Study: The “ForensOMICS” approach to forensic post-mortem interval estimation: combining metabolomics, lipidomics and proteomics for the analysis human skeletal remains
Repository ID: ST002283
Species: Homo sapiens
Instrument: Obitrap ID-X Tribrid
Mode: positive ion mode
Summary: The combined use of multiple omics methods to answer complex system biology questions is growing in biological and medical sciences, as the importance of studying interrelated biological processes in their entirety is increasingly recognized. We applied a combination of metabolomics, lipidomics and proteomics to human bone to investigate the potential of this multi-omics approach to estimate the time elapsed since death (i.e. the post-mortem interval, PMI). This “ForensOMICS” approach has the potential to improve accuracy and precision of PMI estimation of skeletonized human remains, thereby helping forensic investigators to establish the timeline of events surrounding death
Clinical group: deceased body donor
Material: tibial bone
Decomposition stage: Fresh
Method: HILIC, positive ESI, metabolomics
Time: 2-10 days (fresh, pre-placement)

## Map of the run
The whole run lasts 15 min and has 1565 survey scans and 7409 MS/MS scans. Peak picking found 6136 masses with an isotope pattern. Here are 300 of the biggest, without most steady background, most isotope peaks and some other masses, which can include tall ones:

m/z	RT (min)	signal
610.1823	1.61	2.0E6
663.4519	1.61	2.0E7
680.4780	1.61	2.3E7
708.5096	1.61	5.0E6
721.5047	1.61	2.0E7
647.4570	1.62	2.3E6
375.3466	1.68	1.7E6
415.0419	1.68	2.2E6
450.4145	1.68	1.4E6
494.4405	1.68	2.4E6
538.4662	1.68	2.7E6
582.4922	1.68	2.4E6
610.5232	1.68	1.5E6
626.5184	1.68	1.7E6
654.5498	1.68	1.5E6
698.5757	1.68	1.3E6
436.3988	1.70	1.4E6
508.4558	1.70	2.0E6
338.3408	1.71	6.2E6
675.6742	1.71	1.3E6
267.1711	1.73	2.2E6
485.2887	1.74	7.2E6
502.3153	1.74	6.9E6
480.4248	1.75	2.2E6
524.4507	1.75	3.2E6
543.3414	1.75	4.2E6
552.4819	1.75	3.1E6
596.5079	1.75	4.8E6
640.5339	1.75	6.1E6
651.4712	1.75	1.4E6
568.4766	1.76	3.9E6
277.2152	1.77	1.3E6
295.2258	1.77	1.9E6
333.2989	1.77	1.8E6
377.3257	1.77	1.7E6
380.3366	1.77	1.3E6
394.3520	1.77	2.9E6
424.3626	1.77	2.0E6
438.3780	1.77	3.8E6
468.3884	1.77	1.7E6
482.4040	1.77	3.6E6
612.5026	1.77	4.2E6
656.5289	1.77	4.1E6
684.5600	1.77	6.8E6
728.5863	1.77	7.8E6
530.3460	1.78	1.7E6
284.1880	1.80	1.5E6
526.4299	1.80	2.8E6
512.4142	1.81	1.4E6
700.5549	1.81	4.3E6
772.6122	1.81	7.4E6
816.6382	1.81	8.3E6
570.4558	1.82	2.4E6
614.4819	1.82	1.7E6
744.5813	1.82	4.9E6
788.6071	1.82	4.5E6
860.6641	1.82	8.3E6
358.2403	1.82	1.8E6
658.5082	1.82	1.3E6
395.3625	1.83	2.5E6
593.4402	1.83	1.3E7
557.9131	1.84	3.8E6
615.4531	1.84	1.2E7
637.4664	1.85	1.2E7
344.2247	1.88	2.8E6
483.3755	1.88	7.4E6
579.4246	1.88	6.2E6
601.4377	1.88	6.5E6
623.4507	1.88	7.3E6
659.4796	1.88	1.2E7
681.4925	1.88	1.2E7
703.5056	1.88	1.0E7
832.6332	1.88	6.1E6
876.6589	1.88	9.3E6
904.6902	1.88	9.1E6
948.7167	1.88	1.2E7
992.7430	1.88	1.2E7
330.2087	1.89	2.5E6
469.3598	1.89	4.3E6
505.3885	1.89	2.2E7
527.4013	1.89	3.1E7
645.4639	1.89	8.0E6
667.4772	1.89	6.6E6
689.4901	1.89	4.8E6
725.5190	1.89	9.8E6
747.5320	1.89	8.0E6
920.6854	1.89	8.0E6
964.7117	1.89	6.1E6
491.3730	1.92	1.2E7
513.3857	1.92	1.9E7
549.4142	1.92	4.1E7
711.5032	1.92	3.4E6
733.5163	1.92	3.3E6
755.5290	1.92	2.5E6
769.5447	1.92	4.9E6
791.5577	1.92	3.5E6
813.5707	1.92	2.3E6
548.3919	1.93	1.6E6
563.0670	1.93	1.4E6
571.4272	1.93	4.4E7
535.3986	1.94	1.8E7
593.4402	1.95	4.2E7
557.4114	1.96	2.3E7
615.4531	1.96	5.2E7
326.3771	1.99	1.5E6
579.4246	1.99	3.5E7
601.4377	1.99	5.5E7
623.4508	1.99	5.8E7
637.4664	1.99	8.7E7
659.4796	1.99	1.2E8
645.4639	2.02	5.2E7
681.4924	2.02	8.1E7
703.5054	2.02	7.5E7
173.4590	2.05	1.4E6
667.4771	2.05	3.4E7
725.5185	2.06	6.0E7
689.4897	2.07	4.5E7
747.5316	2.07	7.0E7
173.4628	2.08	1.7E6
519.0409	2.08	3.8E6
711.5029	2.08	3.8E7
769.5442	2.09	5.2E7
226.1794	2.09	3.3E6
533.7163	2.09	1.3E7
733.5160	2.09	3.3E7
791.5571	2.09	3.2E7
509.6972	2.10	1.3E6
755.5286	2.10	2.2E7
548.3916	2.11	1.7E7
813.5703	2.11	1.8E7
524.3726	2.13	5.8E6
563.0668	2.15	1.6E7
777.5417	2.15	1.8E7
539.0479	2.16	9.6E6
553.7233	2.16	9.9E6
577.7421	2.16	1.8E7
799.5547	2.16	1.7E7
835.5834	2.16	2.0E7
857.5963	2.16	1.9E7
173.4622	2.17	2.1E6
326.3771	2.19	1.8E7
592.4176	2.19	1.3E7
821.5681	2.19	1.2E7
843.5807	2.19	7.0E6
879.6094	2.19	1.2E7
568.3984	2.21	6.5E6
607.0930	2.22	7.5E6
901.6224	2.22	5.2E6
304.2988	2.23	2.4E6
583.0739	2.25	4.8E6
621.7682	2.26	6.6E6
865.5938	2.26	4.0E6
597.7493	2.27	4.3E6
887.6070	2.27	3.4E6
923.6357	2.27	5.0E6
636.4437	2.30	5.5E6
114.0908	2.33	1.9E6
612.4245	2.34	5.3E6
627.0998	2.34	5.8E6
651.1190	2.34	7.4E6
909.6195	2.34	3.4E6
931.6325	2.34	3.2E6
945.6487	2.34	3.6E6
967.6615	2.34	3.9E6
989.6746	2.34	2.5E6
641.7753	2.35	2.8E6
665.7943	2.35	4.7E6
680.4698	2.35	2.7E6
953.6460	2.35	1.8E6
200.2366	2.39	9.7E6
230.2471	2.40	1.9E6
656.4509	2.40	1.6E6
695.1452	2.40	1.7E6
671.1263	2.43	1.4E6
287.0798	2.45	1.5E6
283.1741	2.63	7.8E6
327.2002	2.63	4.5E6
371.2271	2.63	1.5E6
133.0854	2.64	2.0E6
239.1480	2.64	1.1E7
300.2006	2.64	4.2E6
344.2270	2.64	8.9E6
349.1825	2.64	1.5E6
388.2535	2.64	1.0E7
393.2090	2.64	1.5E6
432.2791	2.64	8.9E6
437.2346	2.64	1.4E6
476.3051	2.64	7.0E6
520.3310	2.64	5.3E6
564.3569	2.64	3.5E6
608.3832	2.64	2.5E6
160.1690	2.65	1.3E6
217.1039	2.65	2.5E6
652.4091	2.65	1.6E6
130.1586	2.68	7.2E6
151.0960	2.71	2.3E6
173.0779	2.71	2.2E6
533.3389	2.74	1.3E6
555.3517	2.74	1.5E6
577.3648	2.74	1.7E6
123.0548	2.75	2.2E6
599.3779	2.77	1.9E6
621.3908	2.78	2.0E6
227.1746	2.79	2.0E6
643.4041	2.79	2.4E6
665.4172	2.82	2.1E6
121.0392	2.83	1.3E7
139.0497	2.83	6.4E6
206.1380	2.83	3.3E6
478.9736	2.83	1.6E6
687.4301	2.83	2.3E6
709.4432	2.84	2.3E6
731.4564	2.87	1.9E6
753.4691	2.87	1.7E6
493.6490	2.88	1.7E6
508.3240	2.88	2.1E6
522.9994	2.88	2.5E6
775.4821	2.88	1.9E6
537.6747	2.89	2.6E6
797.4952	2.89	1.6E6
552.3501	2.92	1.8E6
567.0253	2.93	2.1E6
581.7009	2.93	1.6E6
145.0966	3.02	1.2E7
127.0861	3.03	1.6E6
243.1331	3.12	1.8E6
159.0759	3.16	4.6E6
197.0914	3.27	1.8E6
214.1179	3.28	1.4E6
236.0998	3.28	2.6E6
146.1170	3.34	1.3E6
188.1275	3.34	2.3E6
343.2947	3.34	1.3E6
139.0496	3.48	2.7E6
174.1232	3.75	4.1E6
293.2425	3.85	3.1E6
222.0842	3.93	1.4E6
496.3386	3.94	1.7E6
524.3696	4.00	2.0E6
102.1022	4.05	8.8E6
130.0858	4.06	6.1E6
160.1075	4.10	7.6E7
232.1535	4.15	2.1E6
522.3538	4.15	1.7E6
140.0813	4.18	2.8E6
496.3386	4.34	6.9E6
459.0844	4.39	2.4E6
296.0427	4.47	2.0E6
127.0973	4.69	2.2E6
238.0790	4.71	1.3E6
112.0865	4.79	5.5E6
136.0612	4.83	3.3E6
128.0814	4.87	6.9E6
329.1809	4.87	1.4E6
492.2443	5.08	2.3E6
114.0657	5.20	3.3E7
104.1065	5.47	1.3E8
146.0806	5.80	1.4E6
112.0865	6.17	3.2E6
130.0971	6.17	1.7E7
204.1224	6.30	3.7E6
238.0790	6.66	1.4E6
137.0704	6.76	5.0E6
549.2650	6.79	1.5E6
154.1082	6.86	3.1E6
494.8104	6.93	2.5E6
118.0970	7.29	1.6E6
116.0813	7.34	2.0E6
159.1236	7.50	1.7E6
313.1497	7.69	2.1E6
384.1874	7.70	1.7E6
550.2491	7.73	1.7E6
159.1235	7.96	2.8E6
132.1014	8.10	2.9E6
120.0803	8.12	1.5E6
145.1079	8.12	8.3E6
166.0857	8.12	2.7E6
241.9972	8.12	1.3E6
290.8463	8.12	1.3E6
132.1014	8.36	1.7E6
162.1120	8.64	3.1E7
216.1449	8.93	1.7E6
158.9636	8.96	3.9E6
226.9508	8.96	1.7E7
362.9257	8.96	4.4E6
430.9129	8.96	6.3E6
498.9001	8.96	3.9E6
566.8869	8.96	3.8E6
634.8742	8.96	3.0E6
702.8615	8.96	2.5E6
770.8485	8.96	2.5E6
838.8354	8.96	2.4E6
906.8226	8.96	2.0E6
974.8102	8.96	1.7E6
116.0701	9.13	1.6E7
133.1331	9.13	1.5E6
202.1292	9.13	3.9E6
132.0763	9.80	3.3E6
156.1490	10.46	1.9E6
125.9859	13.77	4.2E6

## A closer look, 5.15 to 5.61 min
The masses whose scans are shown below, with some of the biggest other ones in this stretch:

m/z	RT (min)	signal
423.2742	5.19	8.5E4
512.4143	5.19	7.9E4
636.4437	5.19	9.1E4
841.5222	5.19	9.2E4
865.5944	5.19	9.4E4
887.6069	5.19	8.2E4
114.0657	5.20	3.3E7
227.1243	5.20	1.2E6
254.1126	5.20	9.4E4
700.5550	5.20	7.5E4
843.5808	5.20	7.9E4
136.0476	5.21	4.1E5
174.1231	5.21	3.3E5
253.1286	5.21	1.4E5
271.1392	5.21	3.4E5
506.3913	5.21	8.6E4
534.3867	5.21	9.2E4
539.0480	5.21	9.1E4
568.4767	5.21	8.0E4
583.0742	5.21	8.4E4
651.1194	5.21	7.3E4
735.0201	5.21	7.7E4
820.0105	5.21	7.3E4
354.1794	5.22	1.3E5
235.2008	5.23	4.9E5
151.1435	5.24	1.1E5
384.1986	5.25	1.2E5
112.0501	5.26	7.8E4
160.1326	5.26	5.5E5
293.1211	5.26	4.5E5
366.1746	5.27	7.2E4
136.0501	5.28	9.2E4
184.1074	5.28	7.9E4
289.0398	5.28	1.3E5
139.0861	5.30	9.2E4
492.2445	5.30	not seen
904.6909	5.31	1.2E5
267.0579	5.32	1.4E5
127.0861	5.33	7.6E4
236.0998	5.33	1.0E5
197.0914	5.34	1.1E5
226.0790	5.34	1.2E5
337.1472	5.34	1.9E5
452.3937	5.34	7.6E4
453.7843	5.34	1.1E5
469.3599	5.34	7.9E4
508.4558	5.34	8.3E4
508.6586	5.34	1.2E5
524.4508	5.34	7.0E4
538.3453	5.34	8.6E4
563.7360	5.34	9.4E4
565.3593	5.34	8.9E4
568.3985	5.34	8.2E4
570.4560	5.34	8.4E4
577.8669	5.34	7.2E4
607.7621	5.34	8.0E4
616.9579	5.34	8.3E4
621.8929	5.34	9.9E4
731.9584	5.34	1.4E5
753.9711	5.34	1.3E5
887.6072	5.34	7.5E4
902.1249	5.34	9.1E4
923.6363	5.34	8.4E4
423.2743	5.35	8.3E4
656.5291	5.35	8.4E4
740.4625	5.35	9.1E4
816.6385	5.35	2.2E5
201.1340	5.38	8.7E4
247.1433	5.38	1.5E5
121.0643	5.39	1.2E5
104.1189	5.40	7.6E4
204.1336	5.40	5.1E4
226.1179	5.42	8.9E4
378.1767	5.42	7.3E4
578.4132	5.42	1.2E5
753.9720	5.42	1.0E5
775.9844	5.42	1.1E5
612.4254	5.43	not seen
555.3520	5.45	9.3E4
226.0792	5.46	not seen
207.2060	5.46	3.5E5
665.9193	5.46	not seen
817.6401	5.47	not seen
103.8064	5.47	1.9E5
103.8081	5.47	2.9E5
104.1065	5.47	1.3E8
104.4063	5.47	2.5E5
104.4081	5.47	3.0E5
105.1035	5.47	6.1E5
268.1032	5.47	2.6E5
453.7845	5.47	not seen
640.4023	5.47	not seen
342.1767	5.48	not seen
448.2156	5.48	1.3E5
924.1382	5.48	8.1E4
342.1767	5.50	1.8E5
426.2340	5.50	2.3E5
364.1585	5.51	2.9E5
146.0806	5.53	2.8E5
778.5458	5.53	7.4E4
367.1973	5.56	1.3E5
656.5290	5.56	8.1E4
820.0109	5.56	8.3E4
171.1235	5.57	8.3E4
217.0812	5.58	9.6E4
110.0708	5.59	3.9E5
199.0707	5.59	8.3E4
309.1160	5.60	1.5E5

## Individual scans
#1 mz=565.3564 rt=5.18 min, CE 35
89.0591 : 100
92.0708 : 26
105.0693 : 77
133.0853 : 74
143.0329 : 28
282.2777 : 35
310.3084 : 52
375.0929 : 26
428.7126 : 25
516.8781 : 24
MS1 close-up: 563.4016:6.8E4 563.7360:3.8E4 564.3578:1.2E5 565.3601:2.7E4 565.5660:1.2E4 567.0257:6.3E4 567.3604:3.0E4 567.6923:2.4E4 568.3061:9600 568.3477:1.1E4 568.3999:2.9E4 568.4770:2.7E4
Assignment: No confident match or formula.

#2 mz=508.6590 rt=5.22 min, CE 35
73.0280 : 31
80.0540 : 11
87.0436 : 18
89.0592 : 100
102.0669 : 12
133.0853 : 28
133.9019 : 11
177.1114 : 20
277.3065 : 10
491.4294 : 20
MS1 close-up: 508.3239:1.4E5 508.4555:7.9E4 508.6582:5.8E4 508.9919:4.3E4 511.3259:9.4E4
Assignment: No confident match or formula. The spectrum may be mixed.

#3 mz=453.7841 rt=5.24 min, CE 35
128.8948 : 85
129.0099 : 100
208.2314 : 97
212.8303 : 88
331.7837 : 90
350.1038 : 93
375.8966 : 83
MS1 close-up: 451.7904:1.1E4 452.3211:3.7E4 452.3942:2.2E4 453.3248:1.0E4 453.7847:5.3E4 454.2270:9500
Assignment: Likely inorganic or metal-containing ion. This scan alone may not settle the call. Confidence 0.78.

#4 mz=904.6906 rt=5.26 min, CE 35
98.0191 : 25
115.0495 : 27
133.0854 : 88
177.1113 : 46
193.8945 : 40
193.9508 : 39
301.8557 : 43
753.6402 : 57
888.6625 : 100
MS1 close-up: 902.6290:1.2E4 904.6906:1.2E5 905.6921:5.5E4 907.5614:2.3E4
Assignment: Not annotated.

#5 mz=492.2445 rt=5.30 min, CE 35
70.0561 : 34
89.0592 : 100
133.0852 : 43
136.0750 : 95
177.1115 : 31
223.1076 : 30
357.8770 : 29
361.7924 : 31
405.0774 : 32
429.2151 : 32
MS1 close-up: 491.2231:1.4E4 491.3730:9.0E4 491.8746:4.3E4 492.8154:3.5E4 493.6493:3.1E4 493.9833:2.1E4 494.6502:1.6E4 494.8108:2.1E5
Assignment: Tentative composition C23H34N5O7+. This scan alone may not settle the call.

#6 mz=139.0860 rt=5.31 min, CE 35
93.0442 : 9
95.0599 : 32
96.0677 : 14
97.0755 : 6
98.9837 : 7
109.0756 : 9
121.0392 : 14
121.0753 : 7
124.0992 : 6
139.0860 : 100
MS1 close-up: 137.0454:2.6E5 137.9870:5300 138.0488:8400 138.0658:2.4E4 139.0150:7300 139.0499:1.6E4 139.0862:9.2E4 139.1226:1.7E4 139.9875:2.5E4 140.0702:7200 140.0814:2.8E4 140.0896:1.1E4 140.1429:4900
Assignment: Likely formula C7H10N2O ([M+H]+, ion C7H11N2O+). Confidence 0.86.
Fragment ions:
93.0442 = C5H5N2+
95.0599 = C5H7N2+
97.0755 = C5H9N2+
109.0756 = C6H9N2+
121.0753 = C7H9N2+
139.0860 = C7H11N2O+ (precursor)

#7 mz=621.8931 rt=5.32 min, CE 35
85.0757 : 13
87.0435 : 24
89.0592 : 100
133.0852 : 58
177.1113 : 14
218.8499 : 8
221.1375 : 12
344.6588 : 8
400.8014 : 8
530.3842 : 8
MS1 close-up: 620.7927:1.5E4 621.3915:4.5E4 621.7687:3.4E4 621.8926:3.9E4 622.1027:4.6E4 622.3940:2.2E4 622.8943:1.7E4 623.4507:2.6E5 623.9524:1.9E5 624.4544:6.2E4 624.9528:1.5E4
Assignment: No confident match or formula. The spectrum may be mixed.

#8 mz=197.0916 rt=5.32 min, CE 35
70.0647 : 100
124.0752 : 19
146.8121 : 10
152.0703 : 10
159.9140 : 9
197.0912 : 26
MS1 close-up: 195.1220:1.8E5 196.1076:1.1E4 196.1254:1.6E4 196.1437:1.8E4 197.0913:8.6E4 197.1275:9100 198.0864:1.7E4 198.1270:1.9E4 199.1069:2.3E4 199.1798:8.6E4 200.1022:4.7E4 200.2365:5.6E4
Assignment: Likely formula C9H12N2O3 ([M+H]+, ion C9H13N2O3+). Confidence 0.84.
Fragment ions:
70.0647 = C4H8N+
124.0752 = C7H10NO+
152.0703 = C8H10NO2+
197.0912 = C9H13N2O3+ (precursor)

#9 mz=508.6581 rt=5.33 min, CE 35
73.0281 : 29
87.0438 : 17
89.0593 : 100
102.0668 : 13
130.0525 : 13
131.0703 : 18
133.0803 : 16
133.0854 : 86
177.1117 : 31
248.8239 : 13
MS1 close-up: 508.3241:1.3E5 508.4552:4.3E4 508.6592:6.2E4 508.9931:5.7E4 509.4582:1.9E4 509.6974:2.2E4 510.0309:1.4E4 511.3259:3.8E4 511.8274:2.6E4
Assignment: Not annotated. The spectrum may be mixed.

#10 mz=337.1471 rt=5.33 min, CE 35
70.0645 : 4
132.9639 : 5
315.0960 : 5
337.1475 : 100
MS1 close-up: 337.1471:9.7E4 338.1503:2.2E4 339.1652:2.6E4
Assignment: The ion is C13H22N4NaO5+. Another ion of the same compound would help confirm this.

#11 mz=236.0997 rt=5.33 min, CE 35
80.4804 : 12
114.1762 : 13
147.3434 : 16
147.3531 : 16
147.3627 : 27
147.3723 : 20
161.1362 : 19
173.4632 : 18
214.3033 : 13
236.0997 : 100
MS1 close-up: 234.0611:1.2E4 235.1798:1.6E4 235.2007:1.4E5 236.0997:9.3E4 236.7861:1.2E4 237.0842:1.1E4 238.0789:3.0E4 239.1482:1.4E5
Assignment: The ion is C9H15N3NaO3+. Another ion of the same compound would help confirm this. Much of the strong signal is not assigned to this ion.

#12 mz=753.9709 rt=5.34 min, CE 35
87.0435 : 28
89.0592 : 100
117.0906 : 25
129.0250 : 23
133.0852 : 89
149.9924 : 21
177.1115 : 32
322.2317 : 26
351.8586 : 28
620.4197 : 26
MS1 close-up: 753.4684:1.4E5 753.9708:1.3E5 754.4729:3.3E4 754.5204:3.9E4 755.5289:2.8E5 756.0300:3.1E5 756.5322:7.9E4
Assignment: Unknown. The spectrum may be mixed.

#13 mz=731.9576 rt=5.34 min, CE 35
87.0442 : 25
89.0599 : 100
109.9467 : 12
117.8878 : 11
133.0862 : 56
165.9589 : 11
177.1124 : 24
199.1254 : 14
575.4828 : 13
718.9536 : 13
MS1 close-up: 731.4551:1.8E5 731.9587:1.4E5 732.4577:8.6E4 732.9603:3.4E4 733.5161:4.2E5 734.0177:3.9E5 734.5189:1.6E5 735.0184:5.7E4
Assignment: Unassigned. The spectrum may be mixed.

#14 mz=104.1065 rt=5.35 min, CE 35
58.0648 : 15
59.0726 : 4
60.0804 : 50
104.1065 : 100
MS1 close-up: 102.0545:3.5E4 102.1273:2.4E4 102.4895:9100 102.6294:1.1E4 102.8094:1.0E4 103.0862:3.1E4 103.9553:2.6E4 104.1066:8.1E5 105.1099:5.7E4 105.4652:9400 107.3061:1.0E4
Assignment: [M]+ of C5H14NO; a weak lead is Choline, C[N+](C)(C)CCO or something close to it. Confidence 0.62. Class: Organonitrogen compounds.
Candidates for C5H14NO [M]+, with the chance of each:
Choline, C[N+](C)(C)CCO: 47%
other: 53%
Fragment ions:
58.0648 = C3H8N+
60.0804 = C3H10N+
104.1065 = C5H14NO+ (precursor)

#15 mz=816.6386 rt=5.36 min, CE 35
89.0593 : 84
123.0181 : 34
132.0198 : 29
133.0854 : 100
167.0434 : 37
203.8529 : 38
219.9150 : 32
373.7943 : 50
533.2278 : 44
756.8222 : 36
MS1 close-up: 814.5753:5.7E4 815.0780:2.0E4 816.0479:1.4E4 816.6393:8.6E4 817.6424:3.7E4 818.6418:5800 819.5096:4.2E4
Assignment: Tentative composition C42H90NO13+. Much of the strong signal is not assigned to this ion.

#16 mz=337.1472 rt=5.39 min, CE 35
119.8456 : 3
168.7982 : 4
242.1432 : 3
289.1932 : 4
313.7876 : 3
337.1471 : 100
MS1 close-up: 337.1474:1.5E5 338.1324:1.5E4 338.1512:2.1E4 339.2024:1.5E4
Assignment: The ion is C13H22N4NaO5+. Another ion of the same compound would help confirm this.

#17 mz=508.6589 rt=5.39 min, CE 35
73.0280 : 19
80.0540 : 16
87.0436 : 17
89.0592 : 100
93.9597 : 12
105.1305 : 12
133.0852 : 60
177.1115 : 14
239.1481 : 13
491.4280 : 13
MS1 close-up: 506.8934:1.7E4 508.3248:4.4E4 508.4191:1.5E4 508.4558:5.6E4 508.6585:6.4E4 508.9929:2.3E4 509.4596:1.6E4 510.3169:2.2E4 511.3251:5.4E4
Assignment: Not annotated. The spectrum may be mixed.

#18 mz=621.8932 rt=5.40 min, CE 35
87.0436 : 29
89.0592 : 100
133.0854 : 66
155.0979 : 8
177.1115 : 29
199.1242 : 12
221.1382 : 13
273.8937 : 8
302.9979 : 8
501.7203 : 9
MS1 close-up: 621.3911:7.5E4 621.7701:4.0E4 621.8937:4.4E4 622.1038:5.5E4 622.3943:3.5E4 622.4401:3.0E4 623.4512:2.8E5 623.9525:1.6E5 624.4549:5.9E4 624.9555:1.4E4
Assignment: Not annotated. The spectrum may be mixed.

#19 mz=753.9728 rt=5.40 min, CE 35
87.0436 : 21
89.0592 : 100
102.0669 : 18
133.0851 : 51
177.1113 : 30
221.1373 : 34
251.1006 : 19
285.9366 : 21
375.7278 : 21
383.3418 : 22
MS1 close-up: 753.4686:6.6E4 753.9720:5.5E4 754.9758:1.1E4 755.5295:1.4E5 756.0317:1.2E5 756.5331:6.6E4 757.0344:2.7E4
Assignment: No annotation. The spectrum may be mixed.

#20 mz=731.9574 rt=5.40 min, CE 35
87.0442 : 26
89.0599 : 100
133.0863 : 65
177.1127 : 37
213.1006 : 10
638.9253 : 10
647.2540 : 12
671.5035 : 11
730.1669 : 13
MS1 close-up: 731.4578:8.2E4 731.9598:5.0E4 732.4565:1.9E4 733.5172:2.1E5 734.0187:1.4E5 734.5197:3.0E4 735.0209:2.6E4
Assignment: Not annotated. The spectrum may be mixed.

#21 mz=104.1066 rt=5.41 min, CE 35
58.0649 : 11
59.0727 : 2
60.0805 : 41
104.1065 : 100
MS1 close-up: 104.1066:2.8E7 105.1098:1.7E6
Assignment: [M]+ of C5H14NO; a weak lead is Choline, C[N+](C)(C)CCO or something close to it. Confidence 0.62. Class: Organonitrogen compounds.
Candidates for C5H14NO [M]+, with the chance of each:
Choline, C[N+](C)(C)CCO: 47%
other: 53%
Fragment ions:
58.0649 = C3H8N+
60.0805 = C3H10N+
104.1065 = C5H14NO+ (precursor)

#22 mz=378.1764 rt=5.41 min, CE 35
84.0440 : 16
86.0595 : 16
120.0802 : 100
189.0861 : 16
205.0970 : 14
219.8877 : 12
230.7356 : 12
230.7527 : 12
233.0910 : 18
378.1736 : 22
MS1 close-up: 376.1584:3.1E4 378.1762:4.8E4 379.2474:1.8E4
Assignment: Not annotated.

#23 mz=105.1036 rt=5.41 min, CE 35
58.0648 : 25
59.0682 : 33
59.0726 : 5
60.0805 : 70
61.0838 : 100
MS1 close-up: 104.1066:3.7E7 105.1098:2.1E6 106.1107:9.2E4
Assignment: No annotation. The spectrum may be mixed.

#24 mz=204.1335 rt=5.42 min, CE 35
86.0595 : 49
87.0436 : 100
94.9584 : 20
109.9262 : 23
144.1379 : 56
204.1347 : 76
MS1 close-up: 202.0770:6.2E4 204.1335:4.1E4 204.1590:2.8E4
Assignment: Likely formula C8H17N3O3 ([M+H]+, ion C8H18N3O3+). This scan alone may not settle the call. Confidence 0.92.
Candidates for C8H17N3O3 [M+H]+, with the chance of each:
NC(N)=NCCCC(=O)OCCCO (in silico): 13%
other: 87%
Fragment ions:
86.0595 = C4H8NO+
87.0436 = C4H7O2+
204.1347 = C8H18N3O3+ (precursor)

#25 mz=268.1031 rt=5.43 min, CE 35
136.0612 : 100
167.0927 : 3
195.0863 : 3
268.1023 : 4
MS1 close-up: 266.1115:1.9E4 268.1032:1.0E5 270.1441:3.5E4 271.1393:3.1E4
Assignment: [M+H]+ of C10H13N5O4; a weak lead is Adenosine, Nc1ncnc2c1ncn2C1OC(CO)C(O)C1O or something close to it. This scan alone may not settle the call. Confidence 0.53.
Candidates for C10H13N5O4 [M+H]+, with the chance of each:
Adenosine, Nc1ncnc2c1ncn2C1OC(CO)C(O)C1O: 27%
2-(6-aminopurin-9-yl)oxane-3,4,5-triol, Nc1ncnc2c1ncn2C1OCC(O)C(O)C1O: 7%
other: 66%
Fragment ions:
136.0612 = C5H6N5+
268.1023 = C10H14N5O4+ (precursor)

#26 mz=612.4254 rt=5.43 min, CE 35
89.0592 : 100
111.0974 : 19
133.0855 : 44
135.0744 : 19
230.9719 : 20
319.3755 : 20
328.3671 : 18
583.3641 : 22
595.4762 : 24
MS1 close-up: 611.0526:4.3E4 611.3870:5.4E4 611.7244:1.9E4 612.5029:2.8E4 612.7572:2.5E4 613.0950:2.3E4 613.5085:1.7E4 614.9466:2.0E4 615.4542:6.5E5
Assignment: Not annotated.

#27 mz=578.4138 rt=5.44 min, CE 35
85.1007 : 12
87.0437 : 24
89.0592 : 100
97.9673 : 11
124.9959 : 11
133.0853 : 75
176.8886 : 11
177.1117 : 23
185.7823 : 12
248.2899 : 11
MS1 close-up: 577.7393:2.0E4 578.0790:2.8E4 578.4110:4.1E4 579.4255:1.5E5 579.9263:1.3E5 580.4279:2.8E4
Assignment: Candidate ion formulas, none certain: C30H61NO7P+, score 0.12.

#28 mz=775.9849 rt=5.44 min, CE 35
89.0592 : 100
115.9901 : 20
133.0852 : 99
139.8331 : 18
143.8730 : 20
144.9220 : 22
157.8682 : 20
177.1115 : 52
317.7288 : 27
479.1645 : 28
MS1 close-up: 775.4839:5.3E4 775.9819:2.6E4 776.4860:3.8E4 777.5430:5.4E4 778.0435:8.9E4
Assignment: No confident match or formula. The spectrum may be mixed.

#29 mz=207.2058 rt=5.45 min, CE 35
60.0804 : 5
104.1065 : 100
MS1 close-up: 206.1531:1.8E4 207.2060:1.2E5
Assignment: Tentative composition C10H27N2O2+. Confidence 0.66.
Fragment ions:
60.0804 = C3H10N+
104.1065 = C5H14NO+

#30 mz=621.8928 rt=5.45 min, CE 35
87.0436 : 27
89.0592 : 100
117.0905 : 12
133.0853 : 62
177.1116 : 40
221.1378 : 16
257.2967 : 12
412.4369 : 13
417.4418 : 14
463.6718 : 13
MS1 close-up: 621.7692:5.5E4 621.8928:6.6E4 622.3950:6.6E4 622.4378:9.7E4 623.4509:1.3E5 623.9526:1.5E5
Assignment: No annotation. The spectrum may be mixed.

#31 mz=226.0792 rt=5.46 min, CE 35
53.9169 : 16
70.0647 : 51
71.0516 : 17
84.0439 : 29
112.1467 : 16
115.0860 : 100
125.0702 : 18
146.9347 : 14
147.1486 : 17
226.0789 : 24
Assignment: Not annotated.

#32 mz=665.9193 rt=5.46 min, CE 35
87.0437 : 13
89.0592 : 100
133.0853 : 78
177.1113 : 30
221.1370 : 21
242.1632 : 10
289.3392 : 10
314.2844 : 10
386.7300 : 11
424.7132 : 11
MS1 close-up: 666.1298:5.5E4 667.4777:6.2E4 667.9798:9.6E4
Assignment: No confident match or formula.

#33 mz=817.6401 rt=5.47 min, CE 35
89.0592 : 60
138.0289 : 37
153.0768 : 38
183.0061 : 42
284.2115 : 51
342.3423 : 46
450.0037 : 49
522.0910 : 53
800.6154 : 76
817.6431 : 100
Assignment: Tentative composition C45H90N2O8P+. Confidence 0.63.
Fragment ions:
153.0768 = C8H11NO2+•
800.6154 = C45H87NO8P+
817.6431 = C45H90N2O8P+ (precursor)

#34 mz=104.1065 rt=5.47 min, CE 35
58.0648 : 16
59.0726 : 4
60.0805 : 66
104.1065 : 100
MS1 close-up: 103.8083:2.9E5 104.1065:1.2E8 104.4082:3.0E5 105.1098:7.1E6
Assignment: [M]+ of C5H14NO; a weak lead is Choline, C[N+](C)(C)CCO or something close to it. Confidence 0.62. Class: Organonitrogen compounds.
Candidates for C5H14NO [M]+, with the chance of each:
Choline, C[N+](C)(C)CCO: 47%
other: 53%
Fragment ions:
58.0648 = C3H8N+
60.0805 = C3H10N+
104.1065 = C5H14NO+ (precursor)

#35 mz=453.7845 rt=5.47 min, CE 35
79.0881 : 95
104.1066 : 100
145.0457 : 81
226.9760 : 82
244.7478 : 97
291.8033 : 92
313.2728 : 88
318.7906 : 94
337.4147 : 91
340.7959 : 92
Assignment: Likely inorganic or metal-containing ion. This scan alone may not settle the call. Confidence 0.78.

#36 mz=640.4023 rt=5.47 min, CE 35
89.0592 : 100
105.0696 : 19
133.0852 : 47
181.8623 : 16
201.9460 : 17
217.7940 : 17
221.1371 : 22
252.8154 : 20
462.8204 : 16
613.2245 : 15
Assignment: Tentative composition C34H58NO10+. Confidence 0.51.
Fragment ions:
105.0696 = C8H9+

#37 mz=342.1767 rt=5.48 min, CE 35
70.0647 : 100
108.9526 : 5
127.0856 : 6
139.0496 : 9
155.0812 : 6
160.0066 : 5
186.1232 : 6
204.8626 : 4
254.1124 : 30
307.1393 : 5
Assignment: No annotation.

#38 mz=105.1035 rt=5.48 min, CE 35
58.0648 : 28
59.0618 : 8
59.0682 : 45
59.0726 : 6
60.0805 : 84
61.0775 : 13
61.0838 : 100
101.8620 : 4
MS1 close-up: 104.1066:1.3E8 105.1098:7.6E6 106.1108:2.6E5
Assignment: Unknown. The spectrum may be mixed.

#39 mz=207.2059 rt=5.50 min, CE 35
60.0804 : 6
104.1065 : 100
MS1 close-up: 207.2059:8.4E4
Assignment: Tentative composition C10H27N2O2+. Confidence 0.66.
Fragment ions:
60.0804 = C3H10N+
104.1065 = C5H14NO+

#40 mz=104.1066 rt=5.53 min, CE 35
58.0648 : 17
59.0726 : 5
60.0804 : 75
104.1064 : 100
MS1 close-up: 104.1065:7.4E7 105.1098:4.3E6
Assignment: [M]+ of C5H14NO; a weak lead is Choline, C[N+](C)(C)CCO or something close to it. Confidence 0.62. Class: Organonitrogen compounds.
Candidates for C5H14NO [M]+, with the chance of each:
Choline, C[N+](C)(C)CCO: 47%
other: 53%
Fragment ions:
58.0648 = C3H8N+
60.0804 = C3H10N+
104.1064 = C5H14NO+ (precursor)

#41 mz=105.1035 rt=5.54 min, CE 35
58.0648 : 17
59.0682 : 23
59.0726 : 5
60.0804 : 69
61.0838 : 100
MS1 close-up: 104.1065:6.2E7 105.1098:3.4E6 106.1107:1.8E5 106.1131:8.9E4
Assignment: No confident match or formula. The spectrum may be mixed.

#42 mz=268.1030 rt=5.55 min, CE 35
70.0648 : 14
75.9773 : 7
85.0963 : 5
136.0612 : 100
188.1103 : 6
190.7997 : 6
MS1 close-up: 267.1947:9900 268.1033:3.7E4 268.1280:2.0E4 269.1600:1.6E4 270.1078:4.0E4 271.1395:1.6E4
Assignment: Likely formula C10H13N5O4 ([M+H]+, ion C10H14N5O4+). Confidence 0.74.
Candidates for C10H13N5O4 [M+H]+, with the chance of each:
Adenosine, Nc1ncnc2c1ncn2C1OC(CO)C(O)C1O: 35%
2-(hydroxymethyl)-5-(2-imino-1H-purin-9-yl)oxolane-3,4-diol, N=c1nc2c(c[nH]1)ncn2C1OC(CO)C(O)C1O: 6%
other: 59%
Fragment ions:
70.0648 = C4H8N+
136.0612 = C5H6N5+

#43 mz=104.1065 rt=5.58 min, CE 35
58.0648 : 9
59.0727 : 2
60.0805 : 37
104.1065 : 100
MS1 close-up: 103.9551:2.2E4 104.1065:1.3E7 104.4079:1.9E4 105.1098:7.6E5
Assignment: [M]+ of C5H14NO; a weak lead is Choline, C[N+](C)(C)CCO or something close to it. Confidence 0.62. Class: Organonitrogen compounds.
Candidates for C5H14NO [M]+, with the chance of each:
Choline, C[N+](C)(C)CCO: 47%
other: 53%
Fragment ions:
58.0648 = C3H8N+
60.0805 = C3H10N+
104.1065 = C5H14NO+ (precursor)

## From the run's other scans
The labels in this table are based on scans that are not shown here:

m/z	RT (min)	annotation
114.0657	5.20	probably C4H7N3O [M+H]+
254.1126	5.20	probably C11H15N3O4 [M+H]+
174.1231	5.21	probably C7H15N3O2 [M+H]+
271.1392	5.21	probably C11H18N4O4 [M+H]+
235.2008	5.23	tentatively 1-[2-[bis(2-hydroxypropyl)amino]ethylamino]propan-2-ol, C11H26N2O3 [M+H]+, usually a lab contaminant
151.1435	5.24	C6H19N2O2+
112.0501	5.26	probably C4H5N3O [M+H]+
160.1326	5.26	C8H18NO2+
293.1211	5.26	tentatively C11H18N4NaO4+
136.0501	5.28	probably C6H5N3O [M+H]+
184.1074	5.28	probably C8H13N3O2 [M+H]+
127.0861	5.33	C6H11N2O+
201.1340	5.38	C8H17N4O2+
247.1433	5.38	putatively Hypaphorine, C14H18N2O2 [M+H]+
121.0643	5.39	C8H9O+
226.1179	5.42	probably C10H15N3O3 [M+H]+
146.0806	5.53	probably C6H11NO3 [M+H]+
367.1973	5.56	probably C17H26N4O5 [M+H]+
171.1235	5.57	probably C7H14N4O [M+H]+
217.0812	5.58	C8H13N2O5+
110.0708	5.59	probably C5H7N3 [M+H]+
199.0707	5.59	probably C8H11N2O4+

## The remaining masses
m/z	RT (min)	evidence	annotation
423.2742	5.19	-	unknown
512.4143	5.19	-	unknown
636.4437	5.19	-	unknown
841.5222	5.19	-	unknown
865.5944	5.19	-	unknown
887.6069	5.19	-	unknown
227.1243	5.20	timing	probably [2M+H]+ of the molecule that gives 114.0657 (C4H7N3O)
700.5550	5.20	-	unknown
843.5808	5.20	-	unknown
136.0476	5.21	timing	probably [M+Na]+ of the molecule that gives 114.0657 (C4H7N3O)
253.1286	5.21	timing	probably [M+H-H2O]+ of the molecule that gives 271.1392 (C11H18N4O4)
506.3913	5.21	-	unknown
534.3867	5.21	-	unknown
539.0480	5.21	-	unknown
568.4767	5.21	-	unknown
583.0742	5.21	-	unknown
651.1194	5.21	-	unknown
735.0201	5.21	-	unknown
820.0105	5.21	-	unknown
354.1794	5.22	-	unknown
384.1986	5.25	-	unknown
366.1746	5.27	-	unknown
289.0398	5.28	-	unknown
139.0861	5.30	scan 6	probably C7H10N2O [M+H]+
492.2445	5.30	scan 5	tentatively C23H34N5O7+ (not in the survey scan, so doubtful)
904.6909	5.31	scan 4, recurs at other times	unknown (perhaps background, or a peak's tail)
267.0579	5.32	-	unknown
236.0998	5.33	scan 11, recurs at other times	probably C9H15N3NaO3+ (the spectrum may be mixed) (perhaps background, or a peak's tail)
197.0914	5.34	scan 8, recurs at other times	probably C9H12N2O3 [M+H]+ (perhaps background, or a peak's tail)
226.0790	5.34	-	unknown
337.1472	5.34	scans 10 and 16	probably C13H22N4NaO5+
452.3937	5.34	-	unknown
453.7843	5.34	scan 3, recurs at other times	probably an inorganic or metal-containing ion (perhaps background, or a peak's tail)
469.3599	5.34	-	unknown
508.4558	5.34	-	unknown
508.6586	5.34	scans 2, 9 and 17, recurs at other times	unknown (perhaps background, or a peak's tail)
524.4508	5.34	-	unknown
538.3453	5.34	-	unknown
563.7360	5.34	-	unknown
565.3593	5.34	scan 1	unknown
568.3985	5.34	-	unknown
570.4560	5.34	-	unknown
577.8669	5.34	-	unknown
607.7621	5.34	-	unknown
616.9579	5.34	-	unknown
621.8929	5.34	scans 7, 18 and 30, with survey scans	probably an isotope peak of 621.3913
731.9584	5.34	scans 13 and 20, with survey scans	probably an isotope peak of 731.4565
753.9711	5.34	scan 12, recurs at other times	unknown (perhaps background, or a peak's tail)
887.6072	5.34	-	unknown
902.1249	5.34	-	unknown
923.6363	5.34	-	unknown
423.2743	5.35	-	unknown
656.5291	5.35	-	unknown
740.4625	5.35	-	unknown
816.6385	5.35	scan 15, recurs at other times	tentatively C42H90NO13+ (the spectrum may be mixed) (perhaps background, or a peak's tail)
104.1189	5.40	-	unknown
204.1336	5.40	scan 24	probably C8H17N3O3 [M+H]+
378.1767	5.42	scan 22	unknown
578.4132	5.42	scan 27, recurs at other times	unknown (perhaps background, or a peak's tail)
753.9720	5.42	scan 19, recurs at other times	unknown (perhaps background, or a peak's tail)
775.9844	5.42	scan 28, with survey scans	probably an isotope peak of 775.4828
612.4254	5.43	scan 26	unknown
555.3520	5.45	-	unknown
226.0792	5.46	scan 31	unknown
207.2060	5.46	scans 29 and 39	tentatively C10H27N2O2+
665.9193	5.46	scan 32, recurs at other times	unknown (perhaps background, or a peak's tail)
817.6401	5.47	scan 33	tentatively C45H90N2O8P+ (not in the survey scan, so doubtful)
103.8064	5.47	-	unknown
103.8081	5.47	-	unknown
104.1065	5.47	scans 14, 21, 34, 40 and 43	tentatively Choline or an isomer, C5H14NO [M]+
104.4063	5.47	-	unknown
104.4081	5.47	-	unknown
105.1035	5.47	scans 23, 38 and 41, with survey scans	probably an isotope peak of 104.1065
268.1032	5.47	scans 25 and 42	tentatively Adenosine or an isomer, C10H13N5O4 [M+H]+
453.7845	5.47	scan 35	probably an inorganic or metal-containing ion (not in the survey scan, so doubtful)
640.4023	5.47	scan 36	tentatively C34H58NO10+ (not in the survey scan, so doubtful)
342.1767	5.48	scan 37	unknown
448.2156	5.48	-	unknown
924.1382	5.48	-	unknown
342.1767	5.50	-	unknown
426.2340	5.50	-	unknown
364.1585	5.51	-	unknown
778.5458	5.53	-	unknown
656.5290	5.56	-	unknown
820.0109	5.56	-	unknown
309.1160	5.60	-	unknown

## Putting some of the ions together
- At 5.20 min, 3 masses probably come from one molecule, C4H7N3O: 114.0657 [M+H]+, 136.0476 [M+Na]+ and 227.1243 [2M+H]+.
- At 5.21 min, 2 masses probably come from one molecule, C11H18N4O4: 271.1392 [M+H]+ and 253.1286 [M+H-H2O]+.